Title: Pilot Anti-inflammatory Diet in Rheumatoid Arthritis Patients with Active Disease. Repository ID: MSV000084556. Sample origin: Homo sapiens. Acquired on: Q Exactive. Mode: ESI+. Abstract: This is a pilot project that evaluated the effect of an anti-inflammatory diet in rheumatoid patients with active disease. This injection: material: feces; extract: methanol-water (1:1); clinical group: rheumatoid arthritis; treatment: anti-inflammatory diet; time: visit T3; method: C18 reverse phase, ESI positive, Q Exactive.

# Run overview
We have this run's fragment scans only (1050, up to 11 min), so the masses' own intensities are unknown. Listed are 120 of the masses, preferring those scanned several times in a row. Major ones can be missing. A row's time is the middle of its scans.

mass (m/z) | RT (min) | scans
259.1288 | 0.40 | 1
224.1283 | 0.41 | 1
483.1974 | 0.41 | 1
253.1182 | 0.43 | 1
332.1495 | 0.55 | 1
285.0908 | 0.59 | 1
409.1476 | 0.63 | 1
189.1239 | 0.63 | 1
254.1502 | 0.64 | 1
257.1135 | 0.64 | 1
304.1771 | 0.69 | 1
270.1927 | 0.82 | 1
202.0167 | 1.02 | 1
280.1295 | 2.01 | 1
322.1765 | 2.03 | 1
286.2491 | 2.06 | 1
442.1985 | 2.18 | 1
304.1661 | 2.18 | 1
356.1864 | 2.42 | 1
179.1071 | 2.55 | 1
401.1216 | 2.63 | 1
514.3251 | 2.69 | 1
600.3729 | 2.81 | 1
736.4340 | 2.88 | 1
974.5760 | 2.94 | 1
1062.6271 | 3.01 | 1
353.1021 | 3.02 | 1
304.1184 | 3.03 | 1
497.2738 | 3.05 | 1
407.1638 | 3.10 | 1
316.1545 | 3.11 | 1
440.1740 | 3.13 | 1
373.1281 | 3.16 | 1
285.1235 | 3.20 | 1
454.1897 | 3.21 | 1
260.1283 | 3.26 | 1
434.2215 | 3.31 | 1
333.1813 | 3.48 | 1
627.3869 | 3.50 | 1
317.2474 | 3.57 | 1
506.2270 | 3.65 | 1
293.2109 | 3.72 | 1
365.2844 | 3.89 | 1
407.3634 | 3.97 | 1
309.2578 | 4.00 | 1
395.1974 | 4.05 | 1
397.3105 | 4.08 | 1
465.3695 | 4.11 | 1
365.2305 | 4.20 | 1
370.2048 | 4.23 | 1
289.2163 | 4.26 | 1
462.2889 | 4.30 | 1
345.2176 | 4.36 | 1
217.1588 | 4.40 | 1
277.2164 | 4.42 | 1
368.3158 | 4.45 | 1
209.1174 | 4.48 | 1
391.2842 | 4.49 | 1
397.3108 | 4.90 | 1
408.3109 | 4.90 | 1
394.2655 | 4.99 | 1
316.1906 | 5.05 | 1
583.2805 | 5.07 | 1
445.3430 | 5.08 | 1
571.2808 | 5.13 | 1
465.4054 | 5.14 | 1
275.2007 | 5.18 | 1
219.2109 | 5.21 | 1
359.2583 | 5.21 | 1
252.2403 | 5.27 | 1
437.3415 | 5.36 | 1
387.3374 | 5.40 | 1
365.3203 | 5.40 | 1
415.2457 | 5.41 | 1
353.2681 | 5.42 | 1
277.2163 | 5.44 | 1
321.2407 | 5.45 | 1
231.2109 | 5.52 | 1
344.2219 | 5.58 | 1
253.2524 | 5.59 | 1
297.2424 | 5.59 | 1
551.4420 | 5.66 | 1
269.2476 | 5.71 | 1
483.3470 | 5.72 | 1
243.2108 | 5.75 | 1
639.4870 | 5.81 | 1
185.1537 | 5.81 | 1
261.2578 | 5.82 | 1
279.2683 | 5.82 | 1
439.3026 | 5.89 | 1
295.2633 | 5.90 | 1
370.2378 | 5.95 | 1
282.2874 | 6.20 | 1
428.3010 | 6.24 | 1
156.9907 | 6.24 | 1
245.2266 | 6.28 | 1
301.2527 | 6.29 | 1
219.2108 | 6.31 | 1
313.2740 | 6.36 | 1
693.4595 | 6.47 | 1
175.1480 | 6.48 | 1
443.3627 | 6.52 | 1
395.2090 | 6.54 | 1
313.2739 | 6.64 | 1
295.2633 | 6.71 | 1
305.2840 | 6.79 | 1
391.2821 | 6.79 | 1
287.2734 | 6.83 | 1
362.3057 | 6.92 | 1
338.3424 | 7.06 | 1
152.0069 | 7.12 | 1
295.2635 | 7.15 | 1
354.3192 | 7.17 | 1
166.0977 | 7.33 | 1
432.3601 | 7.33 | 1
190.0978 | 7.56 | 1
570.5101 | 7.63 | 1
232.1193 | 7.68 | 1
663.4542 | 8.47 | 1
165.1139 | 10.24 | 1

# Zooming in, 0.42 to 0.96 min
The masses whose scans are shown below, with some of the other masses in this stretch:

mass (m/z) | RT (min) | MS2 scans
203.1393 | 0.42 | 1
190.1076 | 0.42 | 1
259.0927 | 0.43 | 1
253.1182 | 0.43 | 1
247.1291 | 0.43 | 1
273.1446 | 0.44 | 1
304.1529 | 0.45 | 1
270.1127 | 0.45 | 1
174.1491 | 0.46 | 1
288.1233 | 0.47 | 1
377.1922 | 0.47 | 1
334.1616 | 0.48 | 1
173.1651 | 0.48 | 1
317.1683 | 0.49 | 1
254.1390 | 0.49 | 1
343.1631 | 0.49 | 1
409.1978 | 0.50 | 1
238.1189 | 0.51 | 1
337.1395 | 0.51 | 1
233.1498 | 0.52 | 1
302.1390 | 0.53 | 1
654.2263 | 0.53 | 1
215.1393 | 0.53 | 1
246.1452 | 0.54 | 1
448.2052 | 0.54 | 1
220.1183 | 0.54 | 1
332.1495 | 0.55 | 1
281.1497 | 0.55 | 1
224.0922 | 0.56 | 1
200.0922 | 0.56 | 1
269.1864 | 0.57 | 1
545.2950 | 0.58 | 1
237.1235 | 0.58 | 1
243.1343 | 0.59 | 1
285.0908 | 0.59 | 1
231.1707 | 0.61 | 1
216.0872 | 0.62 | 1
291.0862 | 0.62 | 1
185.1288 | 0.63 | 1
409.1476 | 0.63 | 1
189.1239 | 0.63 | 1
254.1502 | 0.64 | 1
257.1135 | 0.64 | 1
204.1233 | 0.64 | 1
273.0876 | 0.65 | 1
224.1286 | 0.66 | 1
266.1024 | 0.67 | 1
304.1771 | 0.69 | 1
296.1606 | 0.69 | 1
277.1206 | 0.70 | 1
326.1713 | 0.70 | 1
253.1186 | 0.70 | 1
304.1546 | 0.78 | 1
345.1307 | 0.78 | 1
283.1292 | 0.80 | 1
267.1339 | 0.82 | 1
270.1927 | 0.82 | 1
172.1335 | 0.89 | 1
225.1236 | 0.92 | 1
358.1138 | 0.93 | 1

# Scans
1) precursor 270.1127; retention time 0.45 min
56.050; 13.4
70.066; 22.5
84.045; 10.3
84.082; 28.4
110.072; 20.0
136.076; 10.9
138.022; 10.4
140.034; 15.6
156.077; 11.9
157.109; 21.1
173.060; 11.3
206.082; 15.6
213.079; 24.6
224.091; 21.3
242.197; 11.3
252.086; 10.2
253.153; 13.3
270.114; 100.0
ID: Best ion formula, uncertain: C16H16NO3+.
Chance of each structure for C16H17NO4 [M+H-H2O]+:
- Noroxymorphone, O=C1CCC2(O)C3Cc4ccc(O)c5c4C2(CCN3)C1O5, p=27%
- not listed, p=73%
Assigned peaks:
- 270.114: C16H16NO3+ precursor
- 213.079: C13H11NO2+•
- 206.082: C11H12NO3+ (loss of C5H4)
- 173.060: C11H9O2+ (loss of C5H7NO)
- 140.034: C6H6NO3+
- 136.076: C8H10NO+
- 84.082: C5H10N+
- 84.045: C4H6NO+
- 70.066: C4H8N+
- 56.050: C3H6N+

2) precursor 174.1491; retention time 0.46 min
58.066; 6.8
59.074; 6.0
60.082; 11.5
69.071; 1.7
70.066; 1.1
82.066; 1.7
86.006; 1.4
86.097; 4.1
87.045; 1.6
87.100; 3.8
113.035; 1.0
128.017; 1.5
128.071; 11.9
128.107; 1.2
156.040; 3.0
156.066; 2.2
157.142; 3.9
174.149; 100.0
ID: Composition C9H20NO2+; not identified further.
Assigned peaks:
- 174.149: C9H20NO2+ precursor
- 128.107: C7H14NO+ (loss of C2H6O)
- 87.045: C4H7O2+ (loss of C5H13N)
- 86.097: C5H12N+ (loss of C4H8O2)
- 82.066: C5H8N+
- 70.066: C4H8N+
- 69.071: C5H9+
- 60.082: C3H10N+
- 58.066: C3H8N+

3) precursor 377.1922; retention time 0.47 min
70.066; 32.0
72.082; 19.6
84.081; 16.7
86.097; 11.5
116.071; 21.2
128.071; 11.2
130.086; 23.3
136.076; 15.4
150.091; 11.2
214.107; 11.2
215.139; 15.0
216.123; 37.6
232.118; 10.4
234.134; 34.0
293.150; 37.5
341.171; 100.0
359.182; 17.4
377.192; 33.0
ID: C16H29N2O8+; most likely C16H28N2O8 as [M+H]+. No structure assigned. Class: Carboxylic acids and derivatives.
Chance of each structure for C16H28N2O8 [M+H]+:
- CC(C)C(NCC(=O)C(O)C(O)C(O)CO)C(=O)N1CCCC1C(=O)O (in silico), p=9%
- CC(C)C(NCC1(O)OC(CO)C(O)C1O)C(=O)N1CCCC1C(=O)O (in silico), p=5%
- not listed, p=86%
Assigned peaks:
- 377.192: C16H29N2O8+ precursor
- 359.182: C16H27N2O7+ (loss of H2O)
- 341.171: C16H25N2O6+ (loss of 2 H2O)
- 293.150: C15H21N2O4+
- 234.134: C10H20NO5+
- 232.118: C10H18NO5+
- 216.123: C10H18NO4+
- 215.139: C10H19N2O3+
- 214.107: C10H16NO4+
- 150.091: C9H12NO+
- 136.076: C8H10NO+
- 130.086: C6H12NO2+
- 128.071: C6H10NO2+
- 116.071: C5H10NO2+
- 86.097: C5H12N+
- 84.081: C5H10N+
- 72.082: C4H10N+
- 70.066: C4H8N+

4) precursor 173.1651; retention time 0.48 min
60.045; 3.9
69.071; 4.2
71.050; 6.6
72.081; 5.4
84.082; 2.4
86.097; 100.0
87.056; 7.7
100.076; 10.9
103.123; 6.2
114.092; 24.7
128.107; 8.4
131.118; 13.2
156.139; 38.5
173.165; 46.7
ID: C9H21N2O+; most likely C9H20N2O as [M+H]+. No structure assigned. Class: Carboximidic acids and derivatives.
Assigned peaks:
- 173.165: C9H21N2O+ precursor
- 156.139: C9H18NO+ (loss of NH3)
- 131.118: C6H15N2O+ (loss of C3H6)
- 128.107: C7H14NO+ (loss of C2H7N)
- 114.092: C6H12NO+ (loss of C3H9N)
- 103.123: C5H15N2+ (loss of C4H6O)
- 100.076: C5H10NO+ (loss of C4H11N)
- 87.056: C3H7N2O+ (loss of C6H14)
- 86.097: C5H12N+ (loss of C4H9NO)
- 72.081: C4H10N+
- 71.050: C4H7O+
- 69.071: C5H9+

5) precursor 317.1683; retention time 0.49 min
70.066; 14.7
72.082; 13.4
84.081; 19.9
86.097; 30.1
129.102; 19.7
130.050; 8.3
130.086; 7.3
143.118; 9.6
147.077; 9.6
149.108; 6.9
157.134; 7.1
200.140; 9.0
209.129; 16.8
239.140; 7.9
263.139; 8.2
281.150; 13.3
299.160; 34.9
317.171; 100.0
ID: Neutral losses: H2O to 299.160. Tentative formulas, best first: C18H25N2OS+, score 0.65. Top candidate: [M+H]+ of C18H24N2OS. If C18H25N2OS+: assigned product ions: 299.160 C18H23N2S+, 157.134 C8H17N2O+, 149.108 C9H13N2+, 143.118 C7H15N2O+, 129.102 C6H13N2O+, 86.097 C5H12N+, 84.081 C5H10N+, 72.082 C4H10N+, 70.066 C4H8N+.

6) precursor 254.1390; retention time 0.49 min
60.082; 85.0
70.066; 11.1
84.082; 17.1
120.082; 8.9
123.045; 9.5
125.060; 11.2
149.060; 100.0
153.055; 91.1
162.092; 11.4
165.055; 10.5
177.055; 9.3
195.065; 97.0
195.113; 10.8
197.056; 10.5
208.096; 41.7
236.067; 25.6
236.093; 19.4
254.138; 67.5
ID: Composition C13H20NO4+; not identified further. A better scan would help confirm this.
Assigned peaks:
- 254.138: C13H20NO4+ precursor
- 195.065: C10H11O4+ (loss of C3H9N)
- 177.055: C10H9O3+
- 165.055: C9H9O3+ (loss of C4H11NO)
- 162.092: C10H12NO+ (loss of C3H8O3)
- 153.055: C8H9O3+
- 149.060: C9H9O2+
- 125.060: C7H9O2+
- 123.045: C7H7O2+
- 120.082: C8H10N+
- 84.082: C5H10N+
- 70.066: C4H8N+
- 60.082: C3H10N+

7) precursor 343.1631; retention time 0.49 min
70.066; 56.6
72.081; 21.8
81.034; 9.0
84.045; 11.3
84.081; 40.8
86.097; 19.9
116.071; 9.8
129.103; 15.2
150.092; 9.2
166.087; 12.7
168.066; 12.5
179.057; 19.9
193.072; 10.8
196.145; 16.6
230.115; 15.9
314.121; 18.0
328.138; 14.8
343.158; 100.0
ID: By mass alone: 168.066 C8H10NO3+, 150.092 C9H12NO+, 129.103 C6H13N2O+, 116.071 C5H10NO2+, 86.097 C5H12N+, 84.081 C5H10N+, 81.034 C5H5O+, 72.081 C4H10N+, 70.066 C4H8N+. Often a marker: 86.097 (leucine or isoleucine immonium), 84.081 (lysine or pipecolate immonium), 70.066 (proline immonium); isomers are possible.

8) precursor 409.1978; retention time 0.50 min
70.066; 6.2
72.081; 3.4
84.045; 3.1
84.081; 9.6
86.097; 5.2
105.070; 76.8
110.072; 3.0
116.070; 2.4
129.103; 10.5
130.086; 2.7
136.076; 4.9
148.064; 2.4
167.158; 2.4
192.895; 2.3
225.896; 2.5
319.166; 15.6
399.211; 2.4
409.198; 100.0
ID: By mass alone: 136.076 C8H10NO+, 129.103 C6H13N2O+, 105.070 C8H9+, 86.097 C5H12N+, 84.081 C5H10N+, 70.066 C4H8N+. Tentative formulas, best first: C19H26N6NaO3+, score 0.35; C20H29N2O7+, score 0.16.

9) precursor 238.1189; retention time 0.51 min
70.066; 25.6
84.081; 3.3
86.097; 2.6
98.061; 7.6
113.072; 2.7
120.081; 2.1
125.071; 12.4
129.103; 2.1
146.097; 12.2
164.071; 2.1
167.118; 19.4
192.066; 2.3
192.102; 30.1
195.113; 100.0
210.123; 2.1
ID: Composition C11H16N3O3+; not identified further.
Assigned peaks:
- 195.113: C10H15N2O2+ (loss of HNCO)
- 167.118: C9H15N2O+ (loss of C2HNO2)
- 146.097: C10H12N+ (loss of CH4N2O3)
- 125.071: C6H9N2O+
- 98.061: C5H8NO+
- 70.066: C4H8N+

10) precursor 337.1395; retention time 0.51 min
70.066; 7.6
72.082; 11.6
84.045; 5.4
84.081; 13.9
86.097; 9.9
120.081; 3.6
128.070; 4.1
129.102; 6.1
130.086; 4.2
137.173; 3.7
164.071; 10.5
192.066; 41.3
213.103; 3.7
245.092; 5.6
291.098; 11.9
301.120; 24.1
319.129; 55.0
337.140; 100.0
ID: Best ion formula, uncertain: C16H21N2O6+.
Assigned peaks:
- 337.140: C16H21N2O6+ precursor
- 319.129: C16H19N2O5+ (loss of H2O)
- 301.120: C16H17N2O4+ (loss of 2 H2O)
- 291.098: C14H15N2O5+ (loss of C2H6O)
- 245.092: C13H13N2O3+ (loss of C3H8O3)
- 213.103: C13H13N2O+
- 192.066: C10H10NO3+
- 164.071: C9H10NO2+
- 130.086: C6H12NO2+
- 129.102: C6H13N2O+
- 120.081: C8H10N+
- 86.097: C5H12N+
- 84.081: C5H10N+
- 84.045: C4H6NO+
- 72.082: C4H10N+
- 70.066: C4H8N+

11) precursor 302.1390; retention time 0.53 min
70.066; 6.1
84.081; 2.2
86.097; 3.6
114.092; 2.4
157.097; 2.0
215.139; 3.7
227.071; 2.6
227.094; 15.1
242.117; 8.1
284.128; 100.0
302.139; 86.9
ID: Neutral formula C17H19NO4 ([M+H]+); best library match Oxymorphone, SMILES CN1CCC23c4c5ccc(O)c4OC2C(=O)CCC3(O)C1C5.
Assigned peaks:
- 302.139: C17H20NO4+ precursor
- 284.128: C17H18NO3+ (loss of H2O)
- 242.117: C15H16NO2+ (loss of C2H4O2)
- 227.071: C14H11O3+ (loss of C3H9NO)
- 70.066: C4H8N+

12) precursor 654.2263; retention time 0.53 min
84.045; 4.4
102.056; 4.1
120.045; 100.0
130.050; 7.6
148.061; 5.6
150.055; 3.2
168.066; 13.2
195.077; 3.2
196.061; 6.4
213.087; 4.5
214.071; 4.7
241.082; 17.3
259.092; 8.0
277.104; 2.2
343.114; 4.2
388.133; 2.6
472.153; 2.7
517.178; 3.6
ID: C27H36N5O14+; most likely C27H35N5O14 as [M+H]+. No structure assigned. Class: Carboxylic acids and derivatives.
Chance of each structure for C27H35N5O14 [M+H]+:
- Nc1ccc(C(=O)NC(CCC(=O)NC(CCC(=O)NC(CCC(=O)NC(CCC(=O)O)C(=O)O)C(=O)O)C(=O)O)C(=O)O)cc1 (in silico), p=22%
- not listed, p=78%
Assigned peaks:
- 259.092: C10H15N2O6+
- 241.082: C8H11N5O4+•
- 214.071: C9H12NO5+
- 213.087: C9H13N2O4+
- 196.061: C9H10NO4+
- 168.066: C8H10NO3+
- 148.061: C5H10NO4+
- 130.050: C5H8NO3+
- 120.045: C7H6NO+
- 102.056: C4H8NO2+
- 84.045: C4H6NO+

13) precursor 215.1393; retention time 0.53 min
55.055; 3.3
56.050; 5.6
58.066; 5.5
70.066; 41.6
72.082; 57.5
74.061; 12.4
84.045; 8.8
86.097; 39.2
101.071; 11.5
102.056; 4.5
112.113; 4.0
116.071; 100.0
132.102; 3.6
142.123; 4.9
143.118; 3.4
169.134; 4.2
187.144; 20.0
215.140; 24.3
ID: [M+H]+ of C10H18N2O3. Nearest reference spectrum Valylproline, CC(C)C(N)C(=O)N1CCCC1C(=O)O; the fit is partial, so an isomer is as likely.
Assigned peaks:
- 215.140: C10H19N2O3+ precursor
- 116.071: C5H10NO2+ (loss of C5H9NO)
- 86.097: C5H12N+
- 84.045: C4H6NO+
- 74.061: C3H8NO+
- 72.082: C4H10N+
- 70.066: C4H8N+
- 55.055: C4H7+

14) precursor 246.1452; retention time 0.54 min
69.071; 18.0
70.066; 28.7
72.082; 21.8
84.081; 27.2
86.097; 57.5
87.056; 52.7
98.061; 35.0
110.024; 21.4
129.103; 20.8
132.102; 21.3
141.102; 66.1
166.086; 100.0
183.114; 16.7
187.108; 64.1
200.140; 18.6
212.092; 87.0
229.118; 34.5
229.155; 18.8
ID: C10H20N3O4+; most likely C10H19N3O4 as [M+H]+. No structure assigned. Class: Carboxylic acids and derivatives.
Chance of each structure for C10H19N3O4 [M+H]+:
- Asparaginyl-Isoleucine, CCC(C)C(NC(=O)C(N)CC(N)=O)C(=O)O, p=18%
- Asn-Leu, CC(C)CC(NC(=O)C(N)CC(N)=O)C(=O)O, p=4%
- not listed, p=78%
Assigned peaks:
- 200.140: C9H18N3O2+ (loss of CH2O2)
- 187.108: C8H15N2O3+ (loss of C2H5NO)
- 183.114: C9H15N2O2+ (loss of CH5NO2)
- 166.086: C9H12NO2+
- 141.102: C7H13N2O+
- 132.102: C6H14NO2+
- 129.103: C6H13N2O+
- 110.024: C5H4NO2+
- 98.061: C5H8NO+
- 87.056: C3H7N2O+
- 86.097: C5H12N+
- 84.081: C5H10N+
- 72.082: C4H10N+
- 70.066: C4H8N+
- 69.071: C5H9+

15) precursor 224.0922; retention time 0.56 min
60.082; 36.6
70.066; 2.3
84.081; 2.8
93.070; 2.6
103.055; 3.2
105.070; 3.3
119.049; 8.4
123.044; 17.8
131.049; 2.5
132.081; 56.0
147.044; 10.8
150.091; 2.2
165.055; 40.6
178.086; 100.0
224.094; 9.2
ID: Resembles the [M+H]+ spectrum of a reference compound (O=C(O)CNC(Cc1ccc(O)cc1)C(=O)O, m/z 240.0866); the precursor differs by -O. 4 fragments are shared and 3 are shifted. Ion C11H14NO4+, neutral C11H13NO4. Suggests one oxygen fewer (a deoxy form). The scaffold is a hypothesis.
Assigned peaks:
- 224.094: C11H14NO4+ precursor
- 178.086: C10H12NO2+ (loss of CH2O2)
- 165.055: C9H9O3+ (loss of C2H5NO)
- 147.044: C9H7O2+ (loss of C2H7NO2)
- 132.081: C9H10N+ (loss of C2H4O4)
- 131.049: C9H7O+ (loss of C2H7NO3)
- 123.044: C7H7O2+
- 119.049: C8H7O+
- 105.070: C8H9+
- 103.055: C8H7+

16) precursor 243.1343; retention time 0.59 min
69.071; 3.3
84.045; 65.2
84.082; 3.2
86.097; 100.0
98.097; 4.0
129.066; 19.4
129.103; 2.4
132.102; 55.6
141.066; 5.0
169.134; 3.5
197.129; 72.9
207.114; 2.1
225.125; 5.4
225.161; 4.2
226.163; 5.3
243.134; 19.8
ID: Composition C11H19N2O4+; not identified further.
Assigned peaks:
- 243.134: C11H19N2O4+ precursor
- 225.125: C11H17N2O3+ (loss of H2O)
- 197.129: C10H17N2O2+ (loss of CH2O2)
- 141.066: C6H9N2O2+
- 132.102: C6H14NO2+
- 129.066: C5H9N2O2+
- 86.097: C5H12N+
- 84.045: C4H6NO+

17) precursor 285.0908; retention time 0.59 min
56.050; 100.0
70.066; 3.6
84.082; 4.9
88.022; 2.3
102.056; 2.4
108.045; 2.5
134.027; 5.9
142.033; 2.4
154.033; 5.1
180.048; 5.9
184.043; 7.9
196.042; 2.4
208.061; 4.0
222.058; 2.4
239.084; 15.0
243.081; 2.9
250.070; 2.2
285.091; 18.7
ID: C12H17N2O4S+; most likely C12H16N2O4S as [M+H]+. No structure assigned.
Chance of each structure for C12H16N2O4S [M+H]+:
- CC(=O)Nc1ccc(O)c(SCCC(N)C(=O)O)c1 (in silico), p=22%
- not listed, p=78%
Assigned peaks:
- 285.091: C12H17N2O4S+ precursor
- 208.061: C10H10NO4+ (loss of C2H7NS)
- 184.043: C8H10NO2S+
- 180.048: C9H10NOS+
- 154.033: C7H8NOS+
- 134.027: C4H8NO2S+
- 84.082: C5H10N+
- 56.050: C3H6N+

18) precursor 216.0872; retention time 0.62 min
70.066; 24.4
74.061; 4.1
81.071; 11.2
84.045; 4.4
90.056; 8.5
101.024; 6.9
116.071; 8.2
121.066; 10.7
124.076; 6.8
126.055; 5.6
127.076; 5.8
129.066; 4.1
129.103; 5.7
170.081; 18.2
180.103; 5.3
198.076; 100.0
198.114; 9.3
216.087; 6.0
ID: [M+H]+ of C9H13NO5, probably Succinyl-L-proline, O=C(O)CCC(=O)N1CCCC1C(=O)O. Class: Carboxylic acids and derivatives.
Chance of each structure for C9H13NO5 [M+H]+:
- Succinyl-L-proline, O=C(O)CCC(=O)N1CCCC1C(=O)O, p=73%
- not listed, p=27%
Assigned peaks:
- 216.087: C9H14NO5+ precursor
- 198.076: C9H12NO4+ (loss of H2O)
- 170.081: C8H12NO3+ (loss of CH2O2)
- 127.076: C7H11O2+ (loss of C2H3NO3)
- 126.055: C6H8NO2+ (loss of C3H6O3)
- 124.076: C7H10NO+ (loss of C2H4O4)
- 121.066: C8H9O+ (loss of CH5NO4)
- 116.071: C5H10NO2+
- 101.024: C4H5O3+
- 90.056: C3H8NO2+
- 84.045: C4H6NO+
- 81.071: C6H9+
- 74.061: C3H8NO+
- 70.066: C4H8N+ pyrrolinium (proline/pyrrolidine immonium)

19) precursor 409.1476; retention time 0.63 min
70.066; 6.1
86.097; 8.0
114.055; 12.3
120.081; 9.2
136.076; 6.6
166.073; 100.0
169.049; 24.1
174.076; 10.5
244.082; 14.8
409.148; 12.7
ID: By mass alone: 166.073 C6H8N5O+, 136.076 C8H10NO+, 120.081 C8H10N+, 114.055 C5H8NO2+, 86.097 C5H12N+, 70.066 C4H8N+. Tentative formulas, best first: C16H21N6O7+, score 0.09.

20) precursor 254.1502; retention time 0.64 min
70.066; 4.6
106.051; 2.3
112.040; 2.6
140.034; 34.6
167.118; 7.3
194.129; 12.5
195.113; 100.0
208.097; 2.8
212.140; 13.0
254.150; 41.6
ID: C12H20N3O3+; most likely C12H19N3O3 as [M+H]+. No structure assigned.
Chance of each structure for C12H19N3O3 [M+H]+:
- CC(=O)NCCCC1NC(=O)C2CCCN2C1=O (in silico), p=22%
- not listed, p=78%
Assigned peaks:
- 254.150: C12H20N3O3+ precursor
- 212.140: C10H18N3O2+ (loss of C2H2O)
- 195.113: C10H15N2O2+ (loss of C2H5NO)
- 194.129: C10H16N3O+ (loss of C2H4O2)
- 167.118: C9H15N2O+ (loss of C3H5NO2)
- 140.034: C6H6NO3+
- 70.066: C4H8N+

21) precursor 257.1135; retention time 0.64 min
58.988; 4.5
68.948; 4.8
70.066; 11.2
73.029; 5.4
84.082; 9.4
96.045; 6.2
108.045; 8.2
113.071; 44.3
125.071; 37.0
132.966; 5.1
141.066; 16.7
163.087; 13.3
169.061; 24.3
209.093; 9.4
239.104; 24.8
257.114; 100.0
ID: Composition C11H17N2O5+; not identified further.
Chance of each structure for C11H16N2O5 [M+H]+:
- 1-(beta-Ribofuranosyl)-1,4-dihydronicotinamide, NC(=O)C1=CN(C2OC(CO)C(O)C2O)C=CC1, p=22%
- C#CCCC(=O)NC1C(=N)OC(CO)C(O)C1O, p=5%
- C=C1NC(=O)C(C)=CN1C1OC(CO)C(O)C1O, p=4%
- edoxudine, CCc1cn(C2CC(O)C(CO)O2)c(=O)[nH]c1=O, p=3%
- O=C1NC2OCCC2=CN1C1CC(O)C(CO)O1, p=3%
- not listed, p=63%
Assigned peaks:
- 257.114: C11H17N2O5+ precursor
- 239.104: C11H15N2O4+ (loss of H2O)
- 209.093: C10H13N2O3+ (loss of CH4O2)
- 169.061: C7H9N2O3+ (loss of C4H8O2)
- 163.087: C9H11N2O+ (loss of C2H6O4)
- 141.066: C6H9N2O2+
- 125.071: C6H9N2O+
- 113.071: C5H9N2O+
- 108.045: C6H6NO+
- 96.045: C5H6NO+
- 84.082: C5H10N+
- 73.029: C3H5O2+
- 70.066: C4H8N+

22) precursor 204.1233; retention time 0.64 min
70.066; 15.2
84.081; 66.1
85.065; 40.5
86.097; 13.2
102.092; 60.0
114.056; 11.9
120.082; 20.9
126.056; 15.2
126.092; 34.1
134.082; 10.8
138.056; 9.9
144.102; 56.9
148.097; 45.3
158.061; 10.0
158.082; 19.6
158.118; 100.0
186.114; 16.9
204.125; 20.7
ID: Composition C9H18NO4+; not identified further.
Assigned peaks:
- 204.125: C9H18NO4+ precursor
- 158.118: C8H16NO2+ (loss of CH2O2)
- 158.082: C7H12NO3+ (loss of C2H6O)
- 148.097: C6H14NO3+ (loss of C3H4O)
- 144.102: C7H14NO2+ (loss of C2H4O2)
- 138.056: C7H8NO2+
- 134.082: C5H12NO3+ (loss of C4H6O)
- 126.092: C7H12NO+ (loss of C2H6O3)
- 126.056: C6H8NO2+
- 120.082: C8H10N+
- 114.056: C5H8NO2+ (loss of C4H10O2)
- 102.092: C5H12NO+
- 86.097: C5H12N+
- 85.065: C5H9O+
- 84.081: C5H10N+
- 70.066: C4H8N+

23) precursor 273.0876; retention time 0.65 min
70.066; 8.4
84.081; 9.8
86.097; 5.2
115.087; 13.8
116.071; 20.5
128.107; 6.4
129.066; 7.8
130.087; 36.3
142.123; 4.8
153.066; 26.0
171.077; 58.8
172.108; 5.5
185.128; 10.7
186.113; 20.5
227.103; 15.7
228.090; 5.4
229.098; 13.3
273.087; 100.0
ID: Best ion formula, uncertain: C14H13N2O4+. A better scan would help confirm this.

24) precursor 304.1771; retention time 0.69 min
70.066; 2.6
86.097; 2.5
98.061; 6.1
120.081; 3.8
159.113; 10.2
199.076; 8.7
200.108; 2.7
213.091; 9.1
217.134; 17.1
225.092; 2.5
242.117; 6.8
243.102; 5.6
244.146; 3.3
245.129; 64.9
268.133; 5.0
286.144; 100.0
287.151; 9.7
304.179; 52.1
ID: C15H22N5O2+; most likely C15H21N5O2 as [M+H]+. No structure assigned.
Chance of each structure for C15H21N5O2 [M+H]+:
- N=C(N)NCCCC1NC(=O)C(Cc2ccccc2)NC1=O, p=48%
- not listed, p=52%
Assigned peaks:
- 304.179: C15H22N5O2+ precursor
- 287.151: C15H19N4O2+ (loss of NH3)
- 286.144: C15H18N4O2+•
- 245.129: C14H17N2O2+ (loss of CH5N3)
- 217.134: C13H17N2O+ (loss of C2H5N3O)
- 159.113: C7H15N2O2+
- 98.061: C5H8NO+

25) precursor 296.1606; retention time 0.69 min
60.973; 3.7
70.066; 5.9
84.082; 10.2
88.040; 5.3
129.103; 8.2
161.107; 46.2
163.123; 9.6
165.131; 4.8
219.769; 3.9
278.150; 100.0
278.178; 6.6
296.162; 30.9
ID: Best ion formula, uncertain: C14H22N3O4+. This ion alone may not settle the call.
Assigned peaks:
- 296.162: C14H22N3O4+ precursor
- 278.150: C14H20N3O3+ (loss of H2O)
- 163.123: C10H15N2+
- 161.107: C10H13N2+
- 129.103: C6H13N2O+
- 88.040: C3H6NO2+
- 84.082: C5H10N+
- 70.066: C4H8N+

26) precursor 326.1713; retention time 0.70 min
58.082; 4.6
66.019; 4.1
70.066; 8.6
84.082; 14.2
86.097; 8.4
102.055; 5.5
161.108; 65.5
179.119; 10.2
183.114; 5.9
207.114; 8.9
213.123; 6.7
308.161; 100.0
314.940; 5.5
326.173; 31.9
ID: Composition C15H24N3O5+; not identified further.
Chance of each structure for C15H23N3O5 [M+H]+:
- O=C(O)C1CCCN1C(=O)C1CCCN1C(=O)C1CC(O)CN1, p=15%
- not listed, p=85%
Assigned peaks:
- 326.173: C15H24N3O5+ precursor
- 308.161: C15H22N3O4+ (loss of H2O)
- 213.123: C10H17N2O3+
- 207.114: C11H15N2O2+
- 183.114: C9H15N2O2+
- 179.119: C10H15N2O+
- 161.108: C10H13N2+
- 102.055: C4H8NO2+
- 86.097: C5H12N+
- 84.082: C5H10N+
- 70.066: C4H8N+

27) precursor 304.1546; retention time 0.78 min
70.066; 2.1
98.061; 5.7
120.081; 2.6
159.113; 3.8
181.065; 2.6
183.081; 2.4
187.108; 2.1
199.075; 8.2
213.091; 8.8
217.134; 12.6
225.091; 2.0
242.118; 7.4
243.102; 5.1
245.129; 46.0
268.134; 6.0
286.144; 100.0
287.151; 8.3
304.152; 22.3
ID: C17H22NO4+; most likely C17H21NO4 as [M+H]+. No structure assigned.
Chance of each structure for C17H21NO4 [M+H]+:
- nor-6-Oxycodol, COc1ccc2c3c1OC1C(O)CCC4(O)C(C2)NCCC314, p=38%
- Hydromorphinol, CN1CCC23c4c5ccc(O)c4OC2C(O)CCC3(O)C1C5, p=11%
- COc1ccc2c(c1O)C13CCNC(C2)C1(O)CCC(=O)C3, p=7%
- not listed, p=44%
Assigned peaks:
- 304.152: C17H22NO4+ precursor
- 286.144: C17H20NO3+ (loss of H2O)
- 268.134: C17H18NO2+ (loss of 2 H2O)
- 243.102: C15H15O3+ (loss of C2H7NO)
- 242.118: C15H16NO2+ (loss of C2H6O2)
- 213.091: C14H13O2+ (loss of C3H9NO2)
- 199.075: C13H11O2+
- 98.061: C5H8NO+

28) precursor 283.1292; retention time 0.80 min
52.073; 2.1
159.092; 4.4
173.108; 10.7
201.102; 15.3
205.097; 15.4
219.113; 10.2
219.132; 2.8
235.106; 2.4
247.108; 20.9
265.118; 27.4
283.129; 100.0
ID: Composition C13H19N2O5+; not identified further.
Assigned peaks:
- 283.129: C13H19N2O5+ precursor
- 265.118: C13H17N2O4+ (loss of H2O)
- 247.108: C13H15N2O3+ (loss of 2 H2O)
- 219.113: C12H15N2O2+ (loss of CH2O2 + H2O)
- 205.097: C11H13N2O2+ (loss of C2H6O3)
- 201.102: C12H13N2O+
- 173.108: C11H13N2+
- 159.092: C10H11N2+

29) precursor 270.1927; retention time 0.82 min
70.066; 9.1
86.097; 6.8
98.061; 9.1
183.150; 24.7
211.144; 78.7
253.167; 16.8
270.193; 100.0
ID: C12H24N5O2+; most likely C12H23N5O2 as [M+H]+. No structure assigned.
Chance of each structure for C12H23N5O2 [M+H]+:
- cyclo(L-Leu-Arg), CC(C)CC1NC(=O)C(CCCNC(=N)N)NC1=O, p=44%
- CCC(C)C1NC(=O)C(CCCNC(=N)N)NC1=O (in silico), p=7%
- not listed, p=49%
Assigned peaks:
- 270.193: C12H24N5O2+ precursor
- 253.167: C12H21N4O2+ (loss of NH3)
- 211.144: C11H19N2O2+ (loss of CH5N3)
- 183.150: C10H19N2O+ (loss of C2H5N3O)
- 98.061: C5H8NO+
- 86.097: C5H12N+
- 70.066: C4H8N+

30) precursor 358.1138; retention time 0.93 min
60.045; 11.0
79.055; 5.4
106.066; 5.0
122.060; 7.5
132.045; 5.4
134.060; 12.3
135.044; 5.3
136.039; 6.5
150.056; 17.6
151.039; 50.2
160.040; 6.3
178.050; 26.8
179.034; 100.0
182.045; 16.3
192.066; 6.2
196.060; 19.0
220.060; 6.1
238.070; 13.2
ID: Composition C15H20NO9+; not identified further. Class: Carboxylic acids and derivatives.
Assigned peaks:
- 220.060: C11H10NO4+
- 196.060: C9H10NO4+
- 192.066: C10H10NO3+
- 182.045: C8H8NO4+
- 179.034: C9H7O4+
- 178.050: C9H8NO3+
- 160.040: C9H6NO2+
- 151.039: C8H7O3+
- 150.056: C8H8NO2+
- 136.039: C7H6NO2+
- 135.044: C8H7O2+
- 134.060: C8H8NO+
- 132.045: C8H6NO+
- 122.060: C7H8NO+
- 106.066: C7H8N+
- 79.055: C6H7+
- 60.045: C2H6NO+

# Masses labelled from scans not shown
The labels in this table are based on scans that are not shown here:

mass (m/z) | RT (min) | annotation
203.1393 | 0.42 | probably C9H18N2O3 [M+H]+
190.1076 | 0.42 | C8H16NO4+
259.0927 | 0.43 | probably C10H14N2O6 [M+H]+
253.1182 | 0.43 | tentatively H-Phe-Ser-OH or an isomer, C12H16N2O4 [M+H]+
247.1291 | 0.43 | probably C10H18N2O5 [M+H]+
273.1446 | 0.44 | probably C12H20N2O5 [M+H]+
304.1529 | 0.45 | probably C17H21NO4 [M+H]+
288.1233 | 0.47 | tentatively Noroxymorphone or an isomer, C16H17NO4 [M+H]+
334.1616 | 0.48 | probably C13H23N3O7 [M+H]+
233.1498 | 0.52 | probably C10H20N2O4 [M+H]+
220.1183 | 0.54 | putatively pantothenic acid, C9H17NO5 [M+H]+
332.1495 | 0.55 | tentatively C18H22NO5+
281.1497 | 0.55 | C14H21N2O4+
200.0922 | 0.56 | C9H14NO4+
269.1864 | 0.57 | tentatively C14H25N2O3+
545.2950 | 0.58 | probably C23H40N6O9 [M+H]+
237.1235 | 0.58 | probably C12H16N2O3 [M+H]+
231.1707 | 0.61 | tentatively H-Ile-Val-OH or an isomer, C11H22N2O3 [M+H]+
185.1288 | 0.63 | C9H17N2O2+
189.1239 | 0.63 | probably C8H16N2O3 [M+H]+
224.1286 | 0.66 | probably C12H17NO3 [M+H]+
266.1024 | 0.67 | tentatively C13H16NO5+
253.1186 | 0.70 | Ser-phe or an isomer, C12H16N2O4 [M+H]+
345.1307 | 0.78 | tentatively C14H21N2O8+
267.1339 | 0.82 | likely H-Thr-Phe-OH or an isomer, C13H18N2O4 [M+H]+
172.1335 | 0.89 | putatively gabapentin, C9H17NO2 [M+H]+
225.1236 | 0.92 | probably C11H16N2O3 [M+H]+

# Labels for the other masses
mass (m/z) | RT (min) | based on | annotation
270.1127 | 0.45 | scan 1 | tentatively C16H16NO3+
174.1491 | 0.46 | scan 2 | C9H20NO2+
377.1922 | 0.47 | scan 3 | probably C16H28N2O8 [M+H]+
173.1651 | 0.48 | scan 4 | probably C9H20N2O [M+H]+
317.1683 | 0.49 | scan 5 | not assigned
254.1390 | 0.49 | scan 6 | probably C13H20NO4+
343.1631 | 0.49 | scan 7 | not assigned
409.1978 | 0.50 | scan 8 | not assigned
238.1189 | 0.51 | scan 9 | C11H16N3O3+
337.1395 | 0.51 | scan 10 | tentatively C16H21N2O6+
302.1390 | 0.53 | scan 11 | putatively Oxymorphone, C17H19NO4 [M+H]+
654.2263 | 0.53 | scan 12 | probably C27H35N5O14 [M+H]+
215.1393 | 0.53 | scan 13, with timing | tentatively Valylproline or an isomer, C10H18N2O3 [M+H]+, though it may just be [M+H-H2O]+ of the molecule that gives 233.1498 (C10H20N2O4)
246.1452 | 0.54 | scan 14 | probably C10H19N3O4 [M+H]+
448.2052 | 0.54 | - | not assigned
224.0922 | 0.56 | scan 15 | probably C11H13NO4 [M+H]+
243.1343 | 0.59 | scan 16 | C11H19N2O4+
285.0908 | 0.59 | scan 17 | probably C12H16N2O4S [M+H]+
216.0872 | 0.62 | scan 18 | likely Succinyl-L-proline, C9H13NO5 [M+H]+
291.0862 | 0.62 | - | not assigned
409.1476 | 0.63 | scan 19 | not assigned
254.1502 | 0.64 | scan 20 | probably C12H19N3O3 [M+H]+
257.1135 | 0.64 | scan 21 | C11H17N2O5+
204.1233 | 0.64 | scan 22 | C9H18NO4+
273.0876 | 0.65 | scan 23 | tentatively C14H13N2O4+
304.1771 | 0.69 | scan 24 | probably C15H21N5O2 [M+H]+
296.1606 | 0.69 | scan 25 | tentatively C14H22N3O4+
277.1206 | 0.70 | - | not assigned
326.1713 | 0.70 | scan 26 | C15H24N3O5+
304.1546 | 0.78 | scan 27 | probably C17H21NO4 [M+H]+
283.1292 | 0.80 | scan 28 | C13H19N2O5+
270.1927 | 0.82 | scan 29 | probably C12H23N5O2 [M+H]+
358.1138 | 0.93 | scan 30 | C15H20NO9+